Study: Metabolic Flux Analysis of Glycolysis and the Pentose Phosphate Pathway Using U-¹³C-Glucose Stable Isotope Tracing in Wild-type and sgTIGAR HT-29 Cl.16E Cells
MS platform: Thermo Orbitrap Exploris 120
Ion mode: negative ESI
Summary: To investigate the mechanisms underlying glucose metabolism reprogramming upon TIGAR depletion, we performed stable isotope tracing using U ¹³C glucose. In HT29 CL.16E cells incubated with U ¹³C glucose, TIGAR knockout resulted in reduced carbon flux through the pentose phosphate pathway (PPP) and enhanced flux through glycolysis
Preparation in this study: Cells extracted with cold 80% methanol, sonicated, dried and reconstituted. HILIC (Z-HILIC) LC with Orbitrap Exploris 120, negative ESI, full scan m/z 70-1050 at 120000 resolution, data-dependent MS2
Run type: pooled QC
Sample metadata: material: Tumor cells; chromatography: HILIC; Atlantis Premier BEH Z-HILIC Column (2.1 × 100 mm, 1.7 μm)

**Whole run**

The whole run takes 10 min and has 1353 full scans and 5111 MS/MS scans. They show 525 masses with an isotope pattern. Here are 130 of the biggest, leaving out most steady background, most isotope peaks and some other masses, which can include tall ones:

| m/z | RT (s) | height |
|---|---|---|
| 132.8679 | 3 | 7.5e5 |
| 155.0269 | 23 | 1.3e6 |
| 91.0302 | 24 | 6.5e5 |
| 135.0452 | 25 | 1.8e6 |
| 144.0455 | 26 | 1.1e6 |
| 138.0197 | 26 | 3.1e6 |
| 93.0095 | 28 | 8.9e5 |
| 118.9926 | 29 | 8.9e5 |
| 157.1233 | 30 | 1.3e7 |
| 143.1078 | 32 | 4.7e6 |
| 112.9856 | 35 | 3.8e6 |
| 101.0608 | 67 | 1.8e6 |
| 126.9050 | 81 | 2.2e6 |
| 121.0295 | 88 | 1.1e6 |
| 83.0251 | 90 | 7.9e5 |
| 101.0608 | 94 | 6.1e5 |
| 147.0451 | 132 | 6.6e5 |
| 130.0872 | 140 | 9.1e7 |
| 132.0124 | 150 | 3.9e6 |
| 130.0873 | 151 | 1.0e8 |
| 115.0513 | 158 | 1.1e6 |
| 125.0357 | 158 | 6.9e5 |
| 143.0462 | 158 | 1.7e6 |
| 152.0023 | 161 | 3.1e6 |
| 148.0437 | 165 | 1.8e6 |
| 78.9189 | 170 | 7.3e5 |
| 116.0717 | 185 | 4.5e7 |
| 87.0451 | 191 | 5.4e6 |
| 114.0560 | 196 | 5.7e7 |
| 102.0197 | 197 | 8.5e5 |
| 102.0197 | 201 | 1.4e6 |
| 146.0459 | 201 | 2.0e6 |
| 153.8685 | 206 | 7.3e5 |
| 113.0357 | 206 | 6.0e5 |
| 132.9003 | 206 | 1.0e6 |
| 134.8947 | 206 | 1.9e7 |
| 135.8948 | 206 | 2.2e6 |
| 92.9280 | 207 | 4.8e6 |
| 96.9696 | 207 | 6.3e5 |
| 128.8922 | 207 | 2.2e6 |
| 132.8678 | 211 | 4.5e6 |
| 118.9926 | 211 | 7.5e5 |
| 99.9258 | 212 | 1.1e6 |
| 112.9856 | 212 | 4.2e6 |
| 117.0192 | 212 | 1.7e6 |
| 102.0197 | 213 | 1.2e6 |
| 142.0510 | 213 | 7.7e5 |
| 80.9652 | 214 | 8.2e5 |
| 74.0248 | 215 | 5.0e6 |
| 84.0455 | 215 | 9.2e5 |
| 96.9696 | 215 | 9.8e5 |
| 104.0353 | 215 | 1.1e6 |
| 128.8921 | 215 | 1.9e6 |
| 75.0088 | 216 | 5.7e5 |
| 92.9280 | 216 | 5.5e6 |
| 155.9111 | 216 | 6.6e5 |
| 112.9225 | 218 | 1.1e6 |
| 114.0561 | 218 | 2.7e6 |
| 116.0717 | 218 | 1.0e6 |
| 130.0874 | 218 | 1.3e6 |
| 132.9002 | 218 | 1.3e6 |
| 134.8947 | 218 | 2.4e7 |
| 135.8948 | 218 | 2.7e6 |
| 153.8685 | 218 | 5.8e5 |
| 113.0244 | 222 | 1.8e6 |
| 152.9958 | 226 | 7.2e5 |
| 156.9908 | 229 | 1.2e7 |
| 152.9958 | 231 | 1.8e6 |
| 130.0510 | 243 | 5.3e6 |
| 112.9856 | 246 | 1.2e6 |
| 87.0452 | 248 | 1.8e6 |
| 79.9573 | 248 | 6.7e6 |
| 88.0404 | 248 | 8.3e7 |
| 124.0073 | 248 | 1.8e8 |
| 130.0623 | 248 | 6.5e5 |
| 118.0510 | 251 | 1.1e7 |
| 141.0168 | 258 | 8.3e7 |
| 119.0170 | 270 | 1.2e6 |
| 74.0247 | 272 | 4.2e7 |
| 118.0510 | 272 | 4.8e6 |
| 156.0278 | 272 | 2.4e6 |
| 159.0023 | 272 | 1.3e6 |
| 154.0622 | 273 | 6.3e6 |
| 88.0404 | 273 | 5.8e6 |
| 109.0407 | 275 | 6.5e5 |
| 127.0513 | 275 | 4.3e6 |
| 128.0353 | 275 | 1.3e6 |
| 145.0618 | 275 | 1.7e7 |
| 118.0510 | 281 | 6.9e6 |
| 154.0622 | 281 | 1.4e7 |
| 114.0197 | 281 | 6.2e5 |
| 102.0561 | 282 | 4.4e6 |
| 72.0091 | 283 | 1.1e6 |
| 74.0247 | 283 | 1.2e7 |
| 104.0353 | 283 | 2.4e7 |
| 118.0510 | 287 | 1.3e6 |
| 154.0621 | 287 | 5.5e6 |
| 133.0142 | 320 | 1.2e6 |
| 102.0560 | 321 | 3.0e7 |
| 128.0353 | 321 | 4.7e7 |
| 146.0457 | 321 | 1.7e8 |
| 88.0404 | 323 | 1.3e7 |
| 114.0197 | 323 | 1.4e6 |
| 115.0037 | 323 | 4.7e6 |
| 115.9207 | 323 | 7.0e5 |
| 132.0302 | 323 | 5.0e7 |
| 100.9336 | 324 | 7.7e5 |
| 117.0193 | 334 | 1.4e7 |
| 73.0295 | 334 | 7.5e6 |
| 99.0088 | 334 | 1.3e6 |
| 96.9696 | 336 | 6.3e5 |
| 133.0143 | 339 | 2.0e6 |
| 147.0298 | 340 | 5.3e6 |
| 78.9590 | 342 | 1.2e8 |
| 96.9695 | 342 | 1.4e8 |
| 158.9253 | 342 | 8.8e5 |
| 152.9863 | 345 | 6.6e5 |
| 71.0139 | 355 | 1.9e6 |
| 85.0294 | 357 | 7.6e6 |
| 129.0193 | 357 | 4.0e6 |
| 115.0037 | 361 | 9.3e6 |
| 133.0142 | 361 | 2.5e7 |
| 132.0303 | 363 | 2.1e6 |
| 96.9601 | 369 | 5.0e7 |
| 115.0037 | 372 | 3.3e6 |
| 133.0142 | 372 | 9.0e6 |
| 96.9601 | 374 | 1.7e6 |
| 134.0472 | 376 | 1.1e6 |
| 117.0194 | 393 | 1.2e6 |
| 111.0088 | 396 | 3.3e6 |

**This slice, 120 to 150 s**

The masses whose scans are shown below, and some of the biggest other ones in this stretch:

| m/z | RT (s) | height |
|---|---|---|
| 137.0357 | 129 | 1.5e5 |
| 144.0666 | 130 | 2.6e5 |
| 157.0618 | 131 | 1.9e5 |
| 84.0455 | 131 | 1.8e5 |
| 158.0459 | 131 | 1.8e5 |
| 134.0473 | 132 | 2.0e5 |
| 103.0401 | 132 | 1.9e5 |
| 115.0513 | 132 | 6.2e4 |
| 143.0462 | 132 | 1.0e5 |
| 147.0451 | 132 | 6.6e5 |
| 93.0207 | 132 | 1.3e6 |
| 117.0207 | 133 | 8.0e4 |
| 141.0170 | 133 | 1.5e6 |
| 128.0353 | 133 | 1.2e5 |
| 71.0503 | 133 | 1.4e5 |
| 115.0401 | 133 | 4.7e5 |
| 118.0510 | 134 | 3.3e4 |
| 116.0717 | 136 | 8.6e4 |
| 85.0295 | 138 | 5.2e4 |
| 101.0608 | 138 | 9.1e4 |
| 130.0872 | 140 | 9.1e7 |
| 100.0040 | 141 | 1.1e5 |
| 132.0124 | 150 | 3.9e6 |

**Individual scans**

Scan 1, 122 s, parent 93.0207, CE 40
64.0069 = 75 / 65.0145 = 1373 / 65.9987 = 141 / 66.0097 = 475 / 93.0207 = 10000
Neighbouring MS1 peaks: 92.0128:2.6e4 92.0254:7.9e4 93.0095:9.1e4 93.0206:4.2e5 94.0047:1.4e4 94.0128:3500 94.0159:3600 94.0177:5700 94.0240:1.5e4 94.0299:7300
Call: C3HN4-; most likely C3H2N4 as [M-H]-. No structure assigned.

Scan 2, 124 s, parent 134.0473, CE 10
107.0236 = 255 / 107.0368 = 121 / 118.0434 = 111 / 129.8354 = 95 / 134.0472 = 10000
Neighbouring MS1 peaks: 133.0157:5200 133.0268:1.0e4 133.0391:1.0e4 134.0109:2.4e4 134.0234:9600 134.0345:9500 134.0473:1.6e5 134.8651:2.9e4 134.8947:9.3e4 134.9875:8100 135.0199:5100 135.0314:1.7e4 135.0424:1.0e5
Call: Ion formula C5H4N5-; adduct and structure open. Confidence 1.00.
Assigned peaks: 134.0472 = C5H4N5- precursor; 107.0368 = C4H3N4-

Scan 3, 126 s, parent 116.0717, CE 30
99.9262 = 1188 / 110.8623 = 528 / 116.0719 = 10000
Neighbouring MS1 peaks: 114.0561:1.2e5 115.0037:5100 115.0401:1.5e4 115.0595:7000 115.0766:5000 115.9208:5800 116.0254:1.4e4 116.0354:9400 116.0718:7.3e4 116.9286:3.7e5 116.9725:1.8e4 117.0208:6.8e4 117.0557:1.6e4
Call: Ion formula C5H10NO2-; adduct and structure open. A better scan would help confirm this.

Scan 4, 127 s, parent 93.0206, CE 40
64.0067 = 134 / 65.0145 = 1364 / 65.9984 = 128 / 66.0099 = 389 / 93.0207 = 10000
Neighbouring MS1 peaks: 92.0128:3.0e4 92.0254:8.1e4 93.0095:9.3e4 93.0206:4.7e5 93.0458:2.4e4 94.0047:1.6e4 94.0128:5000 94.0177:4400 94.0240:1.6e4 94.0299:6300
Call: C3HN4-; most likely C3H2N4 as [M-H]-. No structure assigned.

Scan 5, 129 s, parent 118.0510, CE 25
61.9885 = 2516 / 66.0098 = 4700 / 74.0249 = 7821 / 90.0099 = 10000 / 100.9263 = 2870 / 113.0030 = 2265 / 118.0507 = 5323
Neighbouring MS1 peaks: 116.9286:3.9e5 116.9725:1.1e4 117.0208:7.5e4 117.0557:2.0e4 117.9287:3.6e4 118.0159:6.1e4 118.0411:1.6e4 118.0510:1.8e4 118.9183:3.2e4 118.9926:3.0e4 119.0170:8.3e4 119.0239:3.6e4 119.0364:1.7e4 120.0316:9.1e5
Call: Ion formula C4H8NO3-; adduct and structure open. The spectrum may be mixed.

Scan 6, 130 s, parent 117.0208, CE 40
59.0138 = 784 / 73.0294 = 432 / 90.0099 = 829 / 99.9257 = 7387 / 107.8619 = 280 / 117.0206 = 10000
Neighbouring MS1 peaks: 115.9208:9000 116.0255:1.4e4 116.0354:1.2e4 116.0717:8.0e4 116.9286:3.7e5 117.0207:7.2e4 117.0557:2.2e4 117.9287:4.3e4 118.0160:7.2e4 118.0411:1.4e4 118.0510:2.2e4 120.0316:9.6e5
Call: Likely inorganic or metal-containing ion. Confidence 0.80. The spectrum may be mixed.

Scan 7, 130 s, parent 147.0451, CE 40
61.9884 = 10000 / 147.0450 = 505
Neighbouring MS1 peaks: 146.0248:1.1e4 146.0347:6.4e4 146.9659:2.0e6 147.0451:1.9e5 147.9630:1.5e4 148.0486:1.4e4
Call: Best ion formula, uncertain: C9H7O2-. A better scan would help confirm this. Much of the strong signal is not assigned to this ion. The spectrum may be mixed.

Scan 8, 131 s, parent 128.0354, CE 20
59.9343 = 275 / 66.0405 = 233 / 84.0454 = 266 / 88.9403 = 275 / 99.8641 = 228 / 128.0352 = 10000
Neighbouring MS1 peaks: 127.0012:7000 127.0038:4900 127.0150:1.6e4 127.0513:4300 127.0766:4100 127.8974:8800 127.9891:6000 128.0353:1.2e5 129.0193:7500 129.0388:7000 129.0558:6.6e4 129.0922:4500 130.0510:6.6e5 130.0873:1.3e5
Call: Best ion formula, uncertain: C5H6NO3-.

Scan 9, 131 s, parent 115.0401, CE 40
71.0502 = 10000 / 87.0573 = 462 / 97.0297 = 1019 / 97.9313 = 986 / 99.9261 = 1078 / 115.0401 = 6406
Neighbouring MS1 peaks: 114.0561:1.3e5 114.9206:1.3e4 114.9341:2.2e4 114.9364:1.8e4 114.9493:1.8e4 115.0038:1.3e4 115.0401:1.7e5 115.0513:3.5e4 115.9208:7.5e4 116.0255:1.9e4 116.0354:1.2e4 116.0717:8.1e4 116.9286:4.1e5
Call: C5H7O3-; most likely C5H8O3 as [M-H]-. No structure assigned. Confidence 0.98.
Assigned peaks: 115.0401 = C5H7O3- precursor; 97.0297 = C5H5O2-; 71.0502 = C4H7O-
Candidates for C5H8O3 [M-H]-, with the chance of each: Levulinic acid, CC(=O)CCC(=O)O 37%; 5-oxopentanoate, O=CCCCC(=O)O 11%; not listed 52%

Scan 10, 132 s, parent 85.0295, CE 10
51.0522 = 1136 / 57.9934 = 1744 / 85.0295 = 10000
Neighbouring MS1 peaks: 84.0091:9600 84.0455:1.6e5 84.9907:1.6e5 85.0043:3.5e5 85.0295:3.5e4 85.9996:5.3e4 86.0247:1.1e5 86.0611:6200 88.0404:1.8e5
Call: Ion formula C4H5O2-; adduct and structure open. Possibly formed in the source. The spectrum may be mixed.

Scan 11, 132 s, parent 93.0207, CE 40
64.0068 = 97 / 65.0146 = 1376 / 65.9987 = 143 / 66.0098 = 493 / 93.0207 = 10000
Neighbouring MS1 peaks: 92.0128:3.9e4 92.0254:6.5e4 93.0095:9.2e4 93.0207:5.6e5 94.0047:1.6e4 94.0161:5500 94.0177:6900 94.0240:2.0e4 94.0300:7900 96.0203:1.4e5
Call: C3HN4-; most likely C3H2N4 as [M-H]-. No structure assigned.

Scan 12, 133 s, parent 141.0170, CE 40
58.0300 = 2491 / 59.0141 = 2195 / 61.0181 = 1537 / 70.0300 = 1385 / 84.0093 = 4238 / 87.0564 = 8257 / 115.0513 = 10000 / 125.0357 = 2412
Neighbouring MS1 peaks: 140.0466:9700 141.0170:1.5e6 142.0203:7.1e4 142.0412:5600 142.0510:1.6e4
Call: By mass alone: 84.0093 C3H2NO2-, 59.0141 C2H3O2-.

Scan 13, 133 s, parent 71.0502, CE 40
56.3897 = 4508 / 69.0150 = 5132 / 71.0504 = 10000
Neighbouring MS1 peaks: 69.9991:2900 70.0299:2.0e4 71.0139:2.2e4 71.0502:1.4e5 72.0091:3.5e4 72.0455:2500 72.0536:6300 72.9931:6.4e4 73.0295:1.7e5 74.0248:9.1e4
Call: Ion formula C4H7O-; adduct and structure open. Possibly formed in the source.

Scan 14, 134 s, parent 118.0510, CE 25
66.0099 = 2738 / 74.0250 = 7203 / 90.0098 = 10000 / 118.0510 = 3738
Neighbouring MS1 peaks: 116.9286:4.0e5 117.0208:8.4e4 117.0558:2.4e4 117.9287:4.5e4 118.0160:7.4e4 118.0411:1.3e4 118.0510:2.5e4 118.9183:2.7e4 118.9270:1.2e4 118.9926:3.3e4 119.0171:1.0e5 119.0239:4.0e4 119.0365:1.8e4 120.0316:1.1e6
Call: Ion formula C4H8NO3-; adduct and structure open. The spectrum may be mixed.

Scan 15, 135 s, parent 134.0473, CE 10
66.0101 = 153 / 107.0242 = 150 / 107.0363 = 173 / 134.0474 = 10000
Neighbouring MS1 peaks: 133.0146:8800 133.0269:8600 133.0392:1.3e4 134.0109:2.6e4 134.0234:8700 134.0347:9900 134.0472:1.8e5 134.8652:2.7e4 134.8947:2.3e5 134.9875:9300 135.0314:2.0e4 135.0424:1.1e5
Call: Ion formula C5H4N5-; adduct and structure open. Confidence 1.00.
Assigned peaks: 134.0474 = C5H4N5- precursor; 107.0363 = C4H3N4-

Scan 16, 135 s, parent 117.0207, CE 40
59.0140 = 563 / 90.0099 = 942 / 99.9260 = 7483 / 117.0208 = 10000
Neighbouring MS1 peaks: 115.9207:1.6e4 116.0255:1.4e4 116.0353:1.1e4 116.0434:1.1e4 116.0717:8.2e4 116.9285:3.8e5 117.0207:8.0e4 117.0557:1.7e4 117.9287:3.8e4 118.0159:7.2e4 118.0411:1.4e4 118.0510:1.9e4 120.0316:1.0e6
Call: Likely inorganic or metal-containing ion. A better scan would help confirm this. Confidence 0.78. The spectrum may be mixed.

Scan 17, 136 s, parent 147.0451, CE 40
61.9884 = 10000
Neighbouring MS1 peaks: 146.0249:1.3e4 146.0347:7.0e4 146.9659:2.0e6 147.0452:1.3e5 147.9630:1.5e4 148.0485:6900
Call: Best ion formula, uncertain: C9H7O2-. Much of the strong signal is not assigned to this ion. The spectrum may be mixed.

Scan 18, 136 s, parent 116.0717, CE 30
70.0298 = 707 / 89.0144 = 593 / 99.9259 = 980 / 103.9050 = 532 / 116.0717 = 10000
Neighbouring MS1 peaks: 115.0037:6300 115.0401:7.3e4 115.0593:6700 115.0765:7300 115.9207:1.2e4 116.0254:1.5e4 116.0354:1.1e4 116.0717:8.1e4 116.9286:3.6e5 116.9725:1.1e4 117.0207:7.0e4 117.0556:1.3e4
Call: C5H10NO2-; most likely C5H11NO2 as [M-H]-. No structure assigned.

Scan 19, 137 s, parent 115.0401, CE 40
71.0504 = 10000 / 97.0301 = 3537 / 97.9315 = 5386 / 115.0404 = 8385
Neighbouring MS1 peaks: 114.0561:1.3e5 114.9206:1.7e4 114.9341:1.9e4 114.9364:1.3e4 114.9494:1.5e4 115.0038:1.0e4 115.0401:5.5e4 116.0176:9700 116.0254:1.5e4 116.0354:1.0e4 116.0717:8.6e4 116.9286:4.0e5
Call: C5H7O3-; most likely C5H8O3 as [M-H]-. No structure assigned. Confidence 0.89. The spectrum may be mixed.
Assigned peaks: 115.0404 = C5H7O3- precursor; 97.0301 = C5H5O2-; 71.0504 = C4H7O-

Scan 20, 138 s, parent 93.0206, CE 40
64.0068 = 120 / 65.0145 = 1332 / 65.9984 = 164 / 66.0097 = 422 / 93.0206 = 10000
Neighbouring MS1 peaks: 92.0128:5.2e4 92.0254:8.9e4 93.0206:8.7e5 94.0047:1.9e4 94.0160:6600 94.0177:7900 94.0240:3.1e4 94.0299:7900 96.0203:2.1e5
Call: C3HN4-; most likely C3H2N4 as [M-H]-. No structure assigned.

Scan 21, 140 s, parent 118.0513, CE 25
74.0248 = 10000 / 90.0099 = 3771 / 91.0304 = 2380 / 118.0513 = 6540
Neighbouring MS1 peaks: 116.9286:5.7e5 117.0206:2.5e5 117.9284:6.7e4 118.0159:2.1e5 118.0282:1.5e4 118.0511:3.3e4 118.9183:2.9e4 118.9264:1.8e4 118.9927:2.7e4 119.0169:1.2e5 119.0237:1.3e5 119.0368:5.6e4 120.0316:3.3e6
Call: C4H8NO3-; most likely C4H9NO3 as [M-H]-. No structure assigned. A better scan would help confirm this. Confidence 0.78. The spectrum may be mixed.
Assigned peaks: 118.0513 = C4H8NO3- precursor; 74.0248 = C2H4NO2-
Candidates for C4H9NO3 [M-H]-, with the chance of each: threonine, CC(O)C(N)C(=O)O 30%; O-methylserine, COCC(N)C(=O)O 3%; not listed 67%

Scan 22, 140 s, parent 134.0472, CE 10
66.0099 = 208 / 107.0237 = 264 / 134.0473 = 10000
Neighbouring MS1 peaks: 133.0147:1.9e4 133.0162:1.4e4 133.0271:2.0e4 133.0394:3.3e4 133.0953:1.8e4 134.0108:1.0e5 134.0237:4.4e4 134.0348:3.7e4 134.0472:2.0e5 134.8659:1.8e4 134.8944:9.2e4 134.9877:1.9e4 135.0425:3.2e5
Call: Ion formula C5H4N5-; adduct and structure open. Confidence 1.00.

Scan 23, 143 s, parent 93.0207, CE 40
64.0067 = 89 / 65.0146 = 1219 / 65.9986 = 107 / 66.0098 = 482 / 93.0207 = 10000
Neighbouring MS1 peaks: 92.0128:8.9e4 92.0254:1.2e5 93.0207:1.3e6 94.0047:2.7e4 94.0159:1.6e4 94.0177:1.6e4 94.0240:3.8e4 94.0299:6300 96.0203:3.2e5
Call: C3HN4-; most likely C3H2N4 as [M-H]-. No structure assigned.

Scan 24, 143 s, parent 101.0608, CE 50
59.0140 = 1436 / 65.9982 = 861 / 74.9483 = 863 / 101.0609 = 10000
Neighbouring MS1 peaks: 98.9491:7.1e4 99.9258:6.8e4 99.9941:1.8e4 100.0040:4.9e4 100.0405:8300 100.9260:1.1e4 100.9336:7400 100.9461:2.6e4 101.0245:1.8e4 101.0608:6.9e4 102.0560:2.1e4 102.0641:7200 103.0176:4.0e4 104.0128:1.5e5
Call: C5H9O2-; most likely C5H10O2 as [M-H]-. No structure assigned.

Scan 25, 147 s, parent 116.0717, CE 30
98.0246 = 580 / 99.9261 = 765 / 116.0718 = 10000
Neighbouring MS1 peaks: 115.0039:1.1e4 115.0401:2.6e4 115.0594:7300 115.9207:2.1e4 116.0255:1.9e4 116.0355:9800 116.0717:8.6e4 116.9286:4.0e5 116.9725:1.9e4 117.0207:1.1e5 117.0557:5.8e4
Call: Ion formula C5H10NO2-; adduct and structure open. A better scan would help confirm this.

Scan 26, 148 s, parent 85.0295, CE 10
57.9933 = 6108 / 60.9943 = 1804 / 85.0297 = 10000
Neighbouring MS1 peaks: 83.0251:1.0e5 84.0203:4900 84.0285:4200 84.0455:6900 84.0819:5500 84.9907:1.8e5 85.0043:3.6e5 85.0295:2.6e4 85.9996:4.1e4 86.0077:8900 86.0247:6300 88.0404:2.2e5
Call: Ion formula C4H5O2-; adduct and structure open. Possibly formed in the source. The spectrum may be mixed.

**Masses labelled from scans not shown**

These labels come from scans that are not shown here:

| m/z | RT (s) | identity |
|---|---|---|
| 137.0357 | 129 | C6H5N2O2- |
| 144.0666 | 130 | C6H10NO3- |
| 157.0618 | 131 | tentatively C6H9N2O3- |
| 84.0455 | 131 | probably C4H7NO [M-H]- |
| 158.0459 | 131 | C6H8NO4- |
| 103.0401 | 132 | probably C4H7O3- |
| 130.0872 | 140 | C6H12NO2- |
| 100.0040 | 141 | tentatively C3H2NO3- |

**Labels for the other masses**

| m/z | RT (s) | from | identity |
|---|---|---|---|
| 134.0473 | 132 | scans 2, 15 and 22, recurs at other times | C5H4N5- (perhaps background, or a peak's tail) |
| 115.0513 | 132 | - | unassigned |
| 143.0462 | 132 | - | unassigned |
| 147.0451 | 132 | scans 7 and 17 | tentatively C9H7O2- (the spectrum may be mixed) |
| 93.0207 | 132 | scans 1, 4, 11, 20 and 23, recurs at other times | probably C3H2N4 [M-H]- (perhaps background, or a peak's tail) |
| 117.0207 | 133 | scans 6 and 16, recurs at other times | probably an inorganic or metal-containing ion (perhaps background, or a peak's tail) |
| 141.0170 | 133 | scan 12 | unassigned |
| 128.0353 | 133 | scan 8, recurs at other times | tentatively C5H6NO3- (perhaps background, or a peak's tail) |
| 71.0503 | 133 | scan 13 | probably C4H7O- |
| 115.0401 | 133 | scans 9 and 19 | probably C5H8O3 [M-H]- |
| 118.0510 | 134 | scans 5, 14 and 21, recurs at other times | probably C4H9NO3 [M-H]- (the spectrum may be mixed) (perhaps background, or a peak's tail) |
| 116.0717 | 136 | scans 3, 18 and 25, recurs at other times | probably C5H11NO2 [M-H]- (perhaps background, or a peak's tail) |
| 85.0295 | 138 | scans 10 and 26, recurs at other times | probably C4H5O2- (the spectrum may be mixed) (perhaps background, or a peak's tail) |
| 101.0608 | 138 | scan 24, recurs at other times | probably C5H10O2 [M-H]- (perhaps background, or a peak's tail) |
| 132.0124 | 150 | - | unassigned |